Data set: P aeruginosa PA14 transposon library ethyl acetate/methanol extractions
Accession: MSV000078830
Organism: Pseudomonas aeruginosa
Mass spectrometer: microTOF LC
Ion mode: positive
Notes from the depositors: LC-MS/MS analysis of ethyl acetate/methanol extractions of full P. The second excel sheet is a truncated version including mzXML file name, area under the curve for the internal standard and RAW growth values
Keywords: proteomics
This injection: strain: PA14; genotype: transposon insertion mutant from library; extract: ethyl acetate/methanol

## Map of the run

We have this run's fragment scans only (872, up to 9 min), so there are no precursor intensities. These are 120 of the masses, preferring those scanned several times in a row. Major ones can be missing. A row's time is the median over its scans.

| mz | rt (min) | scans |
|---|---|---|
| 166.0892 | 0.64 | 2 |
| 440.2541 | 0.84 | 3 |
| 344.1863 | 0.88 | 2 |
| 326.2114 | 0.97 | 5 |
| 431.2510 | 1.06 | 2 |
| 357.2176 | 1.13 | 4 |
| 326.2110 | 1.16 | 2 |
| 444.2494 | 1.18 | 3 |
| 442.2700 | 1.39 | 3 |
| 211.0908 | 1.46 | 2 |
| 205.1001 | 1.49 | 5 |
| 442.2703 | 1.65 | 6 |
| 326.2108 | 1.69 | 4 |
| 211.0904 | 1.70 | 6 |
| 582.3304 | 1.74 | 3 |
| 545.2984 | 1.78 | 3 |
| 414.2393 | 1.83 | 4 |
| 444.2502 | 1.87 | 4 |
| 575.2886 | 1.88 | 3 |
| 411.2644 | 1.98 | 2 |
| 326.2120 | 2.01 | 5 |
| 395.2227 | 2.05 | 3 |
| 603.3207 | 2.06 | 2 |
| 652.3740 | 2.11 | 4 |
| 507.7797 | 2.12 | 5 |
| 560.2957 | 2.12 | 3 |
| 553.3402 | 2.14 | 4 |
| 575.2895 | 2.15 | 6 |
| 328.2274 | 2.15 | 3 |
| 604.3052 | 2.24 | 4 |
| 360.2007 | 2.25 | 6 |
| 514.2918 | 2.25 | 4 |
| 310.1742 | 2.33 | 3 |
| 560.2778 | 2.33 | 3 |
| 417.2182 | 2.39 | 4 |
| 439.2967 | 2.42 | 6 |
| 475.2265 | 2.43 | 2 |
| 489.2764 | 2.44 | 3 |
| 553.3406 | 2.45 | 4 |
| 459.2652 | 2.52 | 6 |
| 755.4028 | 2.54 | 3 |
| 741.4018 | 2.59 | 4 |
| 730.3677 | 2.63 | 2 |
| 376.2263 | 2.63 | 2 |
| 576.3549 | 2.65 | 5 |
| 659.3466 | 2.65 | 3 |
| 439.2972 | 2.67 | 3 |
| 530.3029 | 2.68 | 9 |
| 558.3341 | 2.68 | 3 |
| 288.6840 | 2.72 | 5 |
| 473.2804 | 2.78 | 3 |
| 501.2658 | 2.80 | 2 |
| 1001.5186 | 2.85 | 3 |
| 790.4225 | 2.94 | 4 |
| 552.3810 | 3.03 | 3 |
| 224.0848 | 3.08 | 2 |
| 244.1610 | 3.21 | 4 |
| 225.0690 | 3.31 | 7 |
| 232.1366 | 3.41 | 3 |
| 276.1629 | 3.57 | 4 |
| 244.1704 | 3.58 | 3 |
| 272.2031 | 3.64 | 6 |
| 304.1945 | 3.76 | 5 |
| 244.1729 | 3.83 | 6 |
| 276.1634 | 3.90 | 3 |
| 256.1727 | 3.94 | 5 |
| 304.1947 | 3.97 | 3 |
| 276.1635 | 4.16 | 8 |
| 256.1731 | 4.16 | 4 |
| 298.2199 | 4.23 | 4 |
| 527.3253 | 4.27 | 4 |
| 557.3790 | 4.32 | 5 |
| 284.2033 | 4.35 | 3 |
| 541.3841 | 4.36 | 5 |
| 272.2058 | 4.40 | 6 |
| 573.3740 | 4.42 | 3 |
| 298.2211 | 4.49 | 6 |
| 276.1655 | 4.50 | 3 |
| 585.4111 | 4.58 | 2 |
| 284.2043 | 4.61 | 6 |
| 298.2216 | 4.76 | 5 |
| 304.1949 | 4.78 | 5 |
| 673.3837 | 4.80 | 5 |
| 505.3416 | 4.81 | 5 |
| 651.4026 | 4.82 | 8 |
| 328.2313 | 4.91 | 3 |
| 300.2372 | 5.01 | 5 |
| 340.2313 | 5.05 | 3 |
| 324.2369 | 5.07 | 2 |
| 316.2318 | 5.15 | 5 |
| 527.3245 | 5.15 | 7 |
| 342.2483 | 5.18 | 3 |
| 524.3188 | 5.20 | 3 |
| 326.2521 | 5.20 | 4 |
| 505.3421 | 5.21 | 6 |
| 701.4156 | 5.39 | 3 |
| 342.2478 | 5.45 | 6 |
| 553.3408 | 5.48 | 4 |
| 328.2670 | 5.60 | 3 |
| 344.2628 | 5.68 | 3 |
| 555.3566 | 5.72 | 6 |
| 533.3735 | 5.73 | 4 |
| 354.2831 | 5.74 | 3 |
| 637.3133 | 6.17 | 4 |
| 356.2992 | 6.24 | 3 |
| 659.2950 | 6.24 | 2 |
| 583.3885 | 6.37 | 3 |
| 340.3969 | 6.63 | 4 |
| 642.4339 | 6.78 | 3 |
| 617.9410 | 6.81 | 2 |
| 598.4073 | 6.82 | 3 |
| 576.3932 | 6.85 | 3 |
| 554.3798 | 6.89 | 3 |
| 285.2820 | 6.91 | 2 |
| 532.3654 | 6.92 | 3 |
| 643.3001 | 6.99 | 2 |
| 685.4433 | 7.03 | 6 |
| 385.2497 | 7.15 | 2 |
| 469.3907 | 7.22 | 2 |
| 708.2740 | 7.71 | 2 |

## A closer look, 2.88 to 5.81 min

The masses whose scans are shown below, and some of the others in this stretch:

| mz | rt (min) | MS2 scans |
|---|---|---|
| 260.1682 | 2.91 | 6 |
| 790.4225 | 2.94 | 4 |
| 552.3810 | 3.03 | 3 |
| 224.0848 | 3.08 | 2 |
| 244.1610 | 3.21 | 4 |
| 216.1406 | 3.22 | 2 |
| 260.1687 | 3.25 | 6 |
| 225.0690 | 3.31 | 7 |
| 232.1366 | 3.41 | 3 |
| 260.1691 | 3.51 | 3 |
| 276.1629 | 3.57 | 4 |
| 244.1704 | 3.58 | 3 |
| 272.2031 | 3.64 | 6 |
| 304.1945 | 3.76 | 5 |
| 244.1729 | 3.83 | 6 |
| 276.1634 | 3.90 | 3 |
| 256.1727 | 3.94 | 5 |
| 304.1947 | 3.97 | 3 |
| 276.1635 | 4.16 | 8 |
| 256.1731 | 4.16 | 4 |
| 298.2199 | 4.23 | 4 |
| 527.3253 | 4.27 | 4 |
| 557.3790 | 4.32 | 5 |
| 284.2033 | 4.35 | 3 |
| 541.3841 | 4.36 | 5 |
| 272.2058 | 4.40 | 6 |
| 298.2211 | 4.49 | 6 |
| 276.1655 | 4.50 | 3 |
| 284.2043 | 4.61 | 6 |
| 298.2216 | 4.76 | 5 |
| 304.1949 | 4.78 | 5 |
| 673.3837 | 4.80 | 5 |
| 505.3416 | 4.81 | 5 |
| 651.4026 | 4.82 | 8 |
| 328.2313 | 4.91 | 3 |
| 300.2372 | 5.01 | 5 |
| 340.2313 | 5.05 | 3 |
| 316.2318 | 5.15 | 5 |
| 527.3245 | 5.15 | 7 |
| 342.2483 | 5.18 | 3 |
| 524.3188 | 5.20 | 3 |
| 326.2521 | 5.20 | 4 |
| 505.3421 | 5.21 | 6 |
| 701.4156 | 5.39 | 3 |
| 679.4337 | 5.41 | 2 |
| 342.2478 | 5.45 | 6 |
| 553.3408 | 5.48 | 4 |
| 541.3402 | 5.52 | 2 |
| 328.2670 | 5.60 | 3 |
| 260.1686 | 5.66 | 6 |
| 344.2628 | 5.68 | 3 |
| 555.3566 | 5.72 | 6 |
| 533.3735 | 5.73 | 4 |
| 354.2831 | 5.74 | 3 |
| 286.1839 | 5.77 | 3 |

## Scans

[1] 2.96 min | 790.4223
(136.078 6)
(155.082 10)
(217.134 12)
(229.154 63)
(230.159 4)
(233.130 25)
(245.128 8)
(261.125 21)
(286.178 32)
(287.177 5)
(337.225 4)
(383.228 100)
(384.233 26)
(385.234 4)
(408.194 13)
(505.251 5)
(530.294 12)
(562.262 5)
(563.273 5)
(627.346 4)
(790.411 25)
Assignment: Tentatively CCC(C)C(NC(=O)C1CCCN1C(=O)CNC(=O)C1CCCN1C(=O)C(Cc1ccccc1)NC(=O)C1CCCN1C(=O)C(N)Cc1ccc(O)cc1)C(=O)O or a related isomer (C41H55N7O9, [M+H]+). This scan alone may not settle the call.

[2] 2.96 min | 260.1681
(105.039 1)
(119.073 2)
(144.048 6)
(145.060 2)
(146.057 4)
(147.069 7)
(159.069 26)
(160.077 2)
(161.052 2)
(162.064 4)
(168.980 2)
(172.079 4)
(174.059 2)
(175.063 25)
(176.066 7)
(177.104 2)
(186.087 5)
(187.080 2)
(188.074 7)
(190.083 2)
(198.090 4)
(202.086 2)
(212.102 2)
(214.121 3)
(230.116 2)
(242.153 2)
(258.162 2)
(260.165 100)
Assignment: Likely calcium adduct ion: CaC15H26N+.

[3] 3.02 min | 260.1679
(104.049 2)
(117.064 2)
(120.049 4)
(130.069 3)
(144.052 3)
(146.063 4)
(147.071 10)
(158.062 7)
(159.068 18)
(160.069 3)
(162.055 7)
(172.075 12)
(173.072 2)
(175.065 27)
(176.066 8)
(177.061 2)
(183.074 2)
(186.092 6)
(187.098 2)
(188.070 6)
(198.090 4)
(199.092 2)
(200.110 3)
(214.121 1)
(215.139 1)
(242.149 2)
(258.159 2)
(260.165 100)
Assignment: Likely calcium adduct ion: CaC15H26N+.

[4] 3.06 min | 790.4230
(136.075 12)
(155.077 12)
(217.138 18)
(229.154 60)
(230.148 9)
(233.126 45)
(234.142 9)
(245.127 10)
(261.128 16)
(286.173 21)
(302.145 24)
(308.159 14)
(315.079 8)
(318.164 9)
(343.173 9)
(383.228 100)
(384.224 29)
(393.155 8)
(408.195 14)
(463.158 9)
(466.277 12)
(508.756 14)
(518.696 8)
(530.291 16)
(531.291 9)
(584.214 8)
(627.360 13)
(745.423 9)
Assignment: Tentatively CCC(C)C(NC(=O)C1CCCN1C(=O)CNC(=O)C1CCCN1C(=O)C(Cc1ccccc1)NC(=O)C1CCCN1C(=O)C(N)Cc1ccc(O)cc1)C(=O)O or a related isomer (C41H55N7O9, [M+H]+). This scan alone may not settle the call.

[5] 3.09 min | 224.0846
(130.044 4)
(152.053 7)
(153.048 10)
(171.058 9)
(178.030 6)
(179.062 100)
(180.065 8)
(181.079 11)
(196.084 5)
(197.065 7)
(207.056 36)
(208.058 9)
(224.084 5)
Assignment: Losses from the precursor: NH3 to 207.056, HNCO to 181.079, CH3NO to 179.062. Likely phenazine-1-carboxamide, NC(=O)c1cccc2nc3ccccc3nc12 (C13H9N3O, [M+H]+). This scan alone may not settle the call.
Structure candidates for C13H9N3O [M+H]+, most likely first: 0.80 phenazine-1-carboxamide, NC(=O)c1cccc2nc3ccccc3nc12; 0.20 none of these

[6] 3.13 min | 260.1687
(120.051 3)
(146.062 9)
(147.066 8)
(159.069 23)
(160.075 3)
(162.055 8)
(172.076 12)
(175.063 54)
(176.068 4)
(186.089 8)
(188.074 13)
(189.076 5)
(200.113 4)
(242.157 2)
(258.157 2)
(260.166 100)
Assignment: Likely calcium adduct ion: CaC15H26N+.

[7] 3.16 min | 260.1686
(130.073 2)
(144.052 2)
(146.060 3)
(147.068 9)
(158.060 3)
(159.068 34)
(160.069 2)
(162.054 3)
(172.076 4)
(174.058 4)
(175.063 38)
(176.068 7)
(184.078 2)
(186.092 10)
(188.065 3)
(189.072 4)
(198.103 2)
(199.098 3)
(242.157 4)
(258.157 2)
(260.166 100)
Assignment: Likely calcium adduct ion: CaC15H26N+.

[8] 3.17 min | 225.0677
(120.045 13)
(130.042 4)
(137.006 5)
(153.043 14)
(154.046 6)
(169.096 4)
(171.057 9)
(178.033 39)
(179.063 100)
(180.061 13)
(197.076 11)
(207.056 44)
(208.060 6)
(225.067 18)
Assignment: Losses from the precursor: H2O to 207.056, CH2O2 to 179.063. [M+H]+ of C13H8N2O2: phenazine-1-carboxylic acid, O=C(O)c1cccc2nc3ccccc3nc12.

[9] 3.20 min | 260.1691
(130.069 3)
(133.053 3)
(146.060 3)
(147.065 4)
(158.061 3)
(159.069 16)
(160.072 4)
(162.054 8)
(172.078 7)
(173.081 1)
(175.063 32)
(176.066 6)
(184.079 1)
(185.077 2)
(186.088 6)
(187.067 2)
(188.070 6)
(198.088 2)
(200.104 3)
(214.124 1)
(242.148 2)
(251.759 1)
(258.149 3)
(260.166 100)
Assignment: Likely calcium adduct ion: CaC15H26N+.

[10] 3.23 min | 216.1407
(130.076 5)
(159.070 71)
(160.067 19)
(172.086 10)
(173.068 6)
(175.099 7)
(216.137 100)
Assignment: Best ion formula, uncertain: C14H18NO+. Much of the strong signal is not assigned to this ion.

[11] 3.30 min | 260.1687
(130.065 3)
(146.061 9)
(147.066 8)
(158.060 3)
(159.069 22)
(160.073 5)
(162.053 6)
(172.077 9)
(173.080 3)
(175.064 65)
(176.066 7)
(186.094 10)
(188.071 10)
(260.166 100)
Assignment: Likely calcium adduct ion: CaC15H26N+.

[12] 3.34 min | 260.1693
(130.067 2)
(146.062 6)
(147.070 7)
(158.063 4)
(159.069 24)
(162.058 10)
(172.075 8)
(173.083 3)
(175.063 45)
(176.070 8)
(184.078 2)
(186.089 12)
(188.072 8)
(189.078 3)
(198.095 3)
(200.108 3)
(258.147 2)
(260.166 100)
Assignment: Likely calcium adduct ion: CaC15H26N+.

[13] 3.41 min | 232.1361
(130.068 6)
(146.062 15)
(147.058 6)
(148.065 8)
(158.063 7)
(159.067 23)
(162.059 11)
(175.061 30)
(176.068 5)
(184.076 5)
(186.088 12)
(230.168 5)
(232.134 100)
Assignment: Likely formula C14H17NO2 ([M+H]+, ion C14H18NO2+). This scan alone may not settle the call.
Structure candidates for C14H17NO2 [M+H]+, most likely first: 0.45 1-hydroxy-2-pentylquinolin-4-one, CCCCCc1cc(=O)c2ccccc2n1O; 0.55 none of these

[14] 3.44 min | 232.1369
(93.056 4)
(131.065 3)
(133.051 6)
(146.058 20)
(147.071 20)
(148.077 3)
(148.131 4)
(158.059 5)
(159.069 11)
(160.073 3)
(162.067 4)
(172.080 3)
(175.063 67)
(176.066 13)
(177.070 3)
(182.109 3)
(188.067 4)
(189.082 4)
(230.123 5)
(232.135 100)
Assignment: Likely calcium adduct ion: CaC13H22N+.

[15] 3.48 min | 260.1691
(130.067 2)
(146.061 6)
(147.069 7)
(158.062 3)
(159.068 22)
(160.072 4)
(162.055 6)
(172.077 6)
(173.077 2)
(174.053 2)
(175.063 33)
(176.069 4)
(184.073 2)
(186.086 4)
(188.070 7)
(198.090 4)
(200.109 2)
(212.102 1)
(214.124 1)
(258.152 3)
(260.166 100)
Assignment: Likely calcium adduct ion: CaC15H26N+.

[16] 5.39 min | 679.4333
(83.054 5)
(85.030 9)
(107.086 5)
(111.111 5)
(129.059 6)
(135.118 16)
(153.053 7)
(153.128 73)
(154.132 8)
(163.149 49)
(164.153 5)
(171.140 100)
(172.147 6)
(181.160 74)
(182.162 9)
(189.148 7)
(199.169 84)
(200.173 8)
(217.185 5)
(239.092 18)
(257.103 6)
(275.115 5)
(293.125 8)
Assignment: Tentatively CCCCCCCCCC(CC(=O)OC(CCCCCCC)CC(=O)O)OC1OC(C)C(O)C(O)C1OC1OC(C)C(O)C(O)C1O or a related isomer (C34H62O13, [M+H]+). Likely class: Fatty Acyls.
Structure candidates for C34H62O13 [M+H]+, most likely first: 0.18 CCCCCCCCCC(CC(=O)OC(CCCCCCC)CC(=O)O)OC1OC(C)C(O)C(O)C1OC1OC(C)C(O)C(O)C1O; 0.14 CCCCCCCCCC(CC(=O)O)OC(=O)CC(CCCCCCC)OC1OC(C)C(O)C(O)C1OC1OC(C)C(O)C(O)C1O; 0.68 none of these

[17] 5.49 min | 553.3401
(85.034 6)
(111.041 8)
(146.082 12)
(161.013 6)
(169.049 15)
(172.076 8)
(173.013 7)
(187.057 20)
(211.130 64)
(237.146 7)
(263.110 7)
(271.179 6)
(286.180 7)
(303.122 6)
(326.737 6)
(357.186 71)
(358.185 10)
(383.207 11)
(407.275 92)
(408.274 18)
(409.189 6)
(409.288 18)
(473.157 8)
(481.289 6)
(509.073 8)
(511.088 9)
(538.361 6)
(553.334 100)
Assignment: Likely formula C28H50O9 ([M+Na]+, ion C28H50NaO9+).
Structure candidates for C28H50O9 [M+Na]+, most likely first: 0.12 CCCCCCC=CCC(CC(=O)OC(CCCCCCC)CC(=O)O)OC1OC(C)C(O)C(O)C1O; 0.11 CCCCCCCC=CC(CC(=O)O)OC(=O)CC(CCCCCCC)OC1OC(C)C(O)C(O)C1O (in silico); 0.77 none of these

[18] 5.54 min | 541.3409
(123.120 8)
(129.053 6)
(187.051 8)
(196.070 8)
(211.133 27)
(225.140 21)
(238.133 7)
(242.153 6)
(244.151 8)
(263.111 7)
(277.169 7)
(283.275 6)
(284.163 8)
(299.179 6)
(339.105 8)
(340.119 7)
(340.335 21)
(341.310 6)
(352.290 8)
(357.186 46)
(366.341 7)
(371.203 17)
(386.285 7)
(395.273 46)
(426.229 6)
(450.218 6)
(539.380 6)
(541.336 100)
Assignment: Likely formula C27H50O9 ([M+Na]+, ion C27H50NaO9+). This scan alone may not settle the call.
Structure candidates for C27H50O9 [M+Na]+, most likely first: 0.05 CCCCCCCCC(CC(=O)OC(CCCCCCC)CC(=O)O)OC1OC(C)C(O)C(O)C1O; 0.05 CCCCCCCCC(CC(=O)O)OC(=O)CC(CCCCCCC)OC1OC(C)C(O)C(O)C1O (in silico); 0.90 none of these

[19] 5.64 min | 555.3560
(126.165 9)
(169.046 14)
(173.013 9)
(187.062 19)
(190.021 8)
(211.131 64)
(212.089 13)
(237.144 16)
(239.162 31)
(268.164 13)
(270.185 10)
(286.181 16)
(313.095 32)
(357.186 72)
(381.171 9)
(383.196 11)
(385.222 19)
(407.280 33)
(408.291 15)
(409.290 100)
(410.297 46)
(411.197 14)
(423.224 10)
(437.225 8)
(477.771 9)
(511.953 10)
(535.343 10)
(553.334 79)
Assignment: Likely formula C28H52O9 ([M+Na]+, ion C28H52NaO9+). This scan alone may not settle the call.
Structure candidates for C28H52O9 [M+Na]+, most likely first: 0.34 CCCCCCCCCC(CC(=O)O)OC(=O)CC(CCCCCCC)OC1OC(C)C(O)C(O)C1O; 0.11 CCCCCCCCCC(CC(=O)OC(CCCCCCC)CC(=O)O)OC1OC(C)C(O)C(O)C1O; 0.55 none of these

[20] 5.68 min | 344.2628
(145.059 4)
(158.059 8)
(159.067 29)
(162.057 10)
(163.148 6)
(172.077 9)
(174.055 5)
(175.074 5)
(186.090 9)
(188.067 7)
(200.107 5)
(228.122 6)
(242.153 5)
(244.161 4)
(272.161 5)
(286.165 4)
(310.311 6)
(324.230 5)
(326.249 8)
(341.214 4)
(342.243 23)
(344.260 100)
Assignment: Losses from the precursor: H2O to 326.249. Best ion formula, uncertain: C22H34NO2+. This scan alone may not settle the call.
Structure candidates for C22H33NO2 [M+H]+, most likely first: 0.06 2-(13-hydroxytridecyl)quinolin-8-ol, OCCCCCCCCCCCCCc1ccc2cccc(O)c2n1; 0.05 2-dodecyl-1-hydroxy-3-methylquinolin-4-one, CCCCCCCCCCCCc1c(C)c(=O)c2ccccc2n1O; 0.03 5-butyl-6-(octylamino)naphthalene-2,3-diol, CCCCCCCCNc1ccc2cc(O)c(O)cc2c1CCCC; 0.86 none of these

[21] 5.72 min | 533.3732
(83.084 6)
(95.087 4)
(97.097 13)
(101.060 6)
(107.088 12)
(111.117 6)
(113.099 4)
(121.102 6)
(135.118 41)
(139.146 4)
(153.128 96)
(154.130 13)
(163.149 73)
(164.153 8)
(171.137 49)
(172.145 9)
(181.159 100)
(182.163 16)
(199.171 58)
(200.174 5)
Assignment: Comes out with scan 19, and the two masses fit one molecule, C28H52O9, as [M+Na]+ there and [M+H]+ here. Tentatively CCCCCCCCCC(CC(=O)OC(CCCCCCC)CC(=O)O)OC1OC(C)C(O)C(O)C1O or a related isomer (C28H52O9, [M+H]+).
Structure candidates for C28H52O9 [M+H]+, most likely first: 0.26 CCCCCCCCCC(CC(=O)OC(CCCCCCC)CC(=O)O)OC1OC(C)C(O)C(O)C1O; 0.18 CCCCCCCCCC(CC(=O)O)OC(=O)CC(CCCCCCC)OC1OC(C)C(O)C(O)C1O; 0.56 none of these

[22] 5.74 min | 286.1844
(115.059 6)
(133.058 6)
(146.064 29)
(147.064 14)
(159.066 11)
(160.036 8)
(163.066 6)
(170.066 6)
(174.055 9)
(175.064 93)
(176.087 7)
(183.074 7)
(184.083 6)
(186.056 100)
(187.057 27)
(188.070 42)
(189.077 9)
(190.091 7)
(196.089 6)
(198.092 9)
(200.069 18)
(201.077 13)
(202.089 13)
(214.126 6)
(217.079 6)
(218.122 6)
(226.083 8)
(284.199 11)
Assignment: Likely calcium adduct ion: CaC17H28N+.

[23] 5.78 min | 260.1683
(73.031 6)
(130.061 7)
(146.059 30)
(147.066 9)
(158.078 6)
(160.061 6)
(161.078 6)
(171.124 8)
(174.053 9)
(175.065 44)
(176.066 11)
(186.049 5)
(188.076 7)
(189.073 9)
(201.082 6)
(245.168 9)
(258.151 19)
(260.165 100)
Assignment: Likely calcium adduct ion: CaC15H26N+. This scan alone may not settle the call.

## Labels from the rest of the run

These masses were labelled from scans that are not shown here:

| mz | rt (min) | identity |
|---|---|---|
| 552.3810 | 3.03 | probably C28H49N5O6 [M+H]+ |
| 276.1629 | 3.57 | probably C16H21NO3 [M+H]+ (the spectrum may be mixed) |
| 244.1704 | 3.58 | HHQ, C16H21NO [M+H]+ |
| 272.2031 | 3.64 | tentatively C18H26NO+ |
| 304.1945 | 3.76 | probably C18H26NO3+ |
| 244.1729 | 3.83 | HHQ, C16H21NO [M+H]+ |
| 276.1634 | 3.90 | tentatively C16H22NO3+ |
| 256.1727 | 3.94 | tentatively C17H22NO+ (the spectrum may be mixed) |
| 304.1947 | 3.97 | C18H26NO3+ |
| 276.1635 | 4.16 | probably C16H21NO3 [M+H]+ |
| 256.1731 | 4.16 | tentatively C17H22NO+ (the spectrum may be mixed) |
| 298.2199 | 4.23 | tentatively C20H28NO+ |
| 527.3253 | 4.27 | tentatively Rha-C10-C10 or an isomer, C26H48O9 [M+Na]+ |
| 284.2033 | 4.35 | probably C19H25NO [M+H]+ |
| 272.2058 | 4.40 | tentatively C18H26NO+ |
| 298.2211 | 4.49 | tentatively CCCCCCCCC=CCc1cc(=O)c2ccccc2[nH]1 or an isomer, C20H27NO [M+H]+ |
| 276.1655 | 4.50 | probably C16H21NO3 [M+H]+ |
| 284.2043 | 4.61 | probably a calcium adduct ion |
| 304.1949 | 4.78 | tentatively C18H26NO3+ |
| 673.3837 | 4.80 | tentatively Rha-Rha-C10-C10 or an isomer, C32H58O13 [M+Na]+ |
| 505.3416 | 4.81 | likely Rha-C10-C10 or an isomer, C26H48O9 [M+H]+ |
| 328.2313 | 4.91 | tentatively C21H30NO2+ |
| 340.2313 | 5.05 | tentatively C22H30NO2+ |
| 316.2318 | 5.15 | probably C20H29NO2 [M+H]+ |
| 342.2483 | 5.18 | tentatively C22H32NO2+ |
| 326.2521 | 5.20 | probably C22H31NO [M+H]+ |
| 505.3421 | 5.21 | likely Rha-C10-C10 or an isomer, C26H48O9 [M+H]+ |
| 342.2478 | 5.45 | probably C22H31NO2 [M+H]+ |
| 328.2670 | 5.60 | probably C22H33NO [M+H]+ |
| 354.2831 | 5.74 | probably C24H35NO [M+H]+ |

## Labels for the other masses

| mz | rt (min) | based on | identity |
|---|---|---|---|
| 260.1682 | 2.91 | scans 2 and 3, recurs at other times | probably a calcium adduct ion (perhaps background, or a peak's tail) |
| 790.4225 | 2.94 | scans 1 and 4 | tentatively CCC(C)C(NC(=O)C1CCCN1C(=O)CNC(=O)C1CCCN1C(=O)C(Cc1ccccc1)NC(=O)C1CCCN1C(=O)C(N)Cc1ccc(O)cc1)C(=O)O or an isomer, C41H55N7O9 [M+H]+ |
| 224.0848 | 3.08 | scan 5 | likely phenazine-1-carboxamide, C13H9N3O [M+H]+ |
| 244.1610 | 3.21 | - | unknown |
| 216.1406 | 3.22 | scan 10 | tentatively C14H18NO+ (the spectrum may be mixed) |
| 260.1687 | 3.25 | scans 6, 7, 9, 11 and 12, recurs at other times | probably a calcium adduct ion (perhaps background, or a peak's tail) |
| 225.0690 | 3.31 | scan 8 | likely phenazine-1-carboxylic acid, C13H8N2O2 [M+H]+ |
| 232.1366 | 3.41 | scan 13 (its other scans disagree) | probably C14H17NO2 [M+H]+ |
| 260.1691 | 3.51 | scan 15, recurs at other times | probably a calcium adduct ion (perhaps background, or a peak's tail) |
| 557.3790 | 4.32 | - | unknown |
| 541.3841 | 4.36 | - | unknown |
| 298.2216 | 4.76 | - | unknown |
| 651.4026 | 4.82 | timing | probably [M+H]+ of the molecule that gives 673.3837 (tentatively Rha-Rha-C10-C10 or an isomer) |
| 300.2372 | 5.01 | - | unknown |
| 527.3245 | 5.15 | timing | probably [M+Na]+ of the molecule that gives 505.3421 (likely Rha-C10-C10 or an isomer) |
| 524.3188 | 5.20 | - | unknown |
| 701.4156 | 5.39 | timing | probably [M+Na]+ of the molecule that gives 679.4337 (C34H62O13) |
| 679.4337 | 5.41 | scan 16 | tentatively CCCCCCCCCC(CC(=O)OC(CCCCCCC)CC(=O)O)OC1OC(C)C(O)C(O)C1OC1OC(C)C(O)C(O)C1O or an isomer, C34H62O13 [M+H]+ |
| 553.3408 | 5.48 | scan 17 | probably C28H50O9 [M+Na]+ |
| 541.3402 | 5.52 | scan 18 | probably C27H50O9 [M+Na]+ |
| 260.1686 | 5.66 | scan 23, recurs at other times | probably a calcium adduct ion (perhaps background, or a peak's tail) |
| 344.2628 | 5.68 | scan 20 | tentatively C22H34NO2+ |
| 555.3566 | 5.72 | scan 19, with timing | probably [M+Na]+ of the molecule that gives 533.3735 (C28H52O9) |
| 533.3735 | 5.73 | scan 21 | tentatively CCCCCCCCCC(CC(=O)OC(CCCCCCC)CC(=O)O)OC1OC(C)C(O)C(O)C1O or an isomer, C28H52O9 [M+H]+ |
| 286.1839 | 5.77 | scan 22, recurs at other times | probably a calcium adduct ion (perhaps background, or a peak's tail) |

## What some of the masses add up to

- At 4.80 min, 2 masses probably come from one molecule, tentatively Rha-Rha-C10-C10 or an isomer (C32H58O13): 673.3837 [M+Na]+ and 651.4026 [M+H]+.
- At 5.21 min, 2 masses probably come from one molecule, likely Rha-C10-C10 or an isomer (C26H48O9): 505.3421 [M+H]+ and 527.3245 [M+Na]+.
- At 5.41 min, 2 masses probably come from one molecule, tentatively CCCCCCCCCC(CC(=O)OC(CCCCCCC)CC(=O)O)OC1OC(C)C(O)C(O)C1OC1OC(C)C(O)C(O)C1O or an isomer (C34H62O13): 679.4337 [M+H]+ and 701.4156 [M+Na]+.
- At 5.73 min, 2 masses probably come from one molecule, tentatively CCCCCCCCCC(CC(=O)OC(CCCCCCC)CC(=O)O)OC1OC(C)C(O)C(O)C1O or an isomer (C28H52O9): 533.3735 [M+H]+ and 555.3566 [M+Na]+.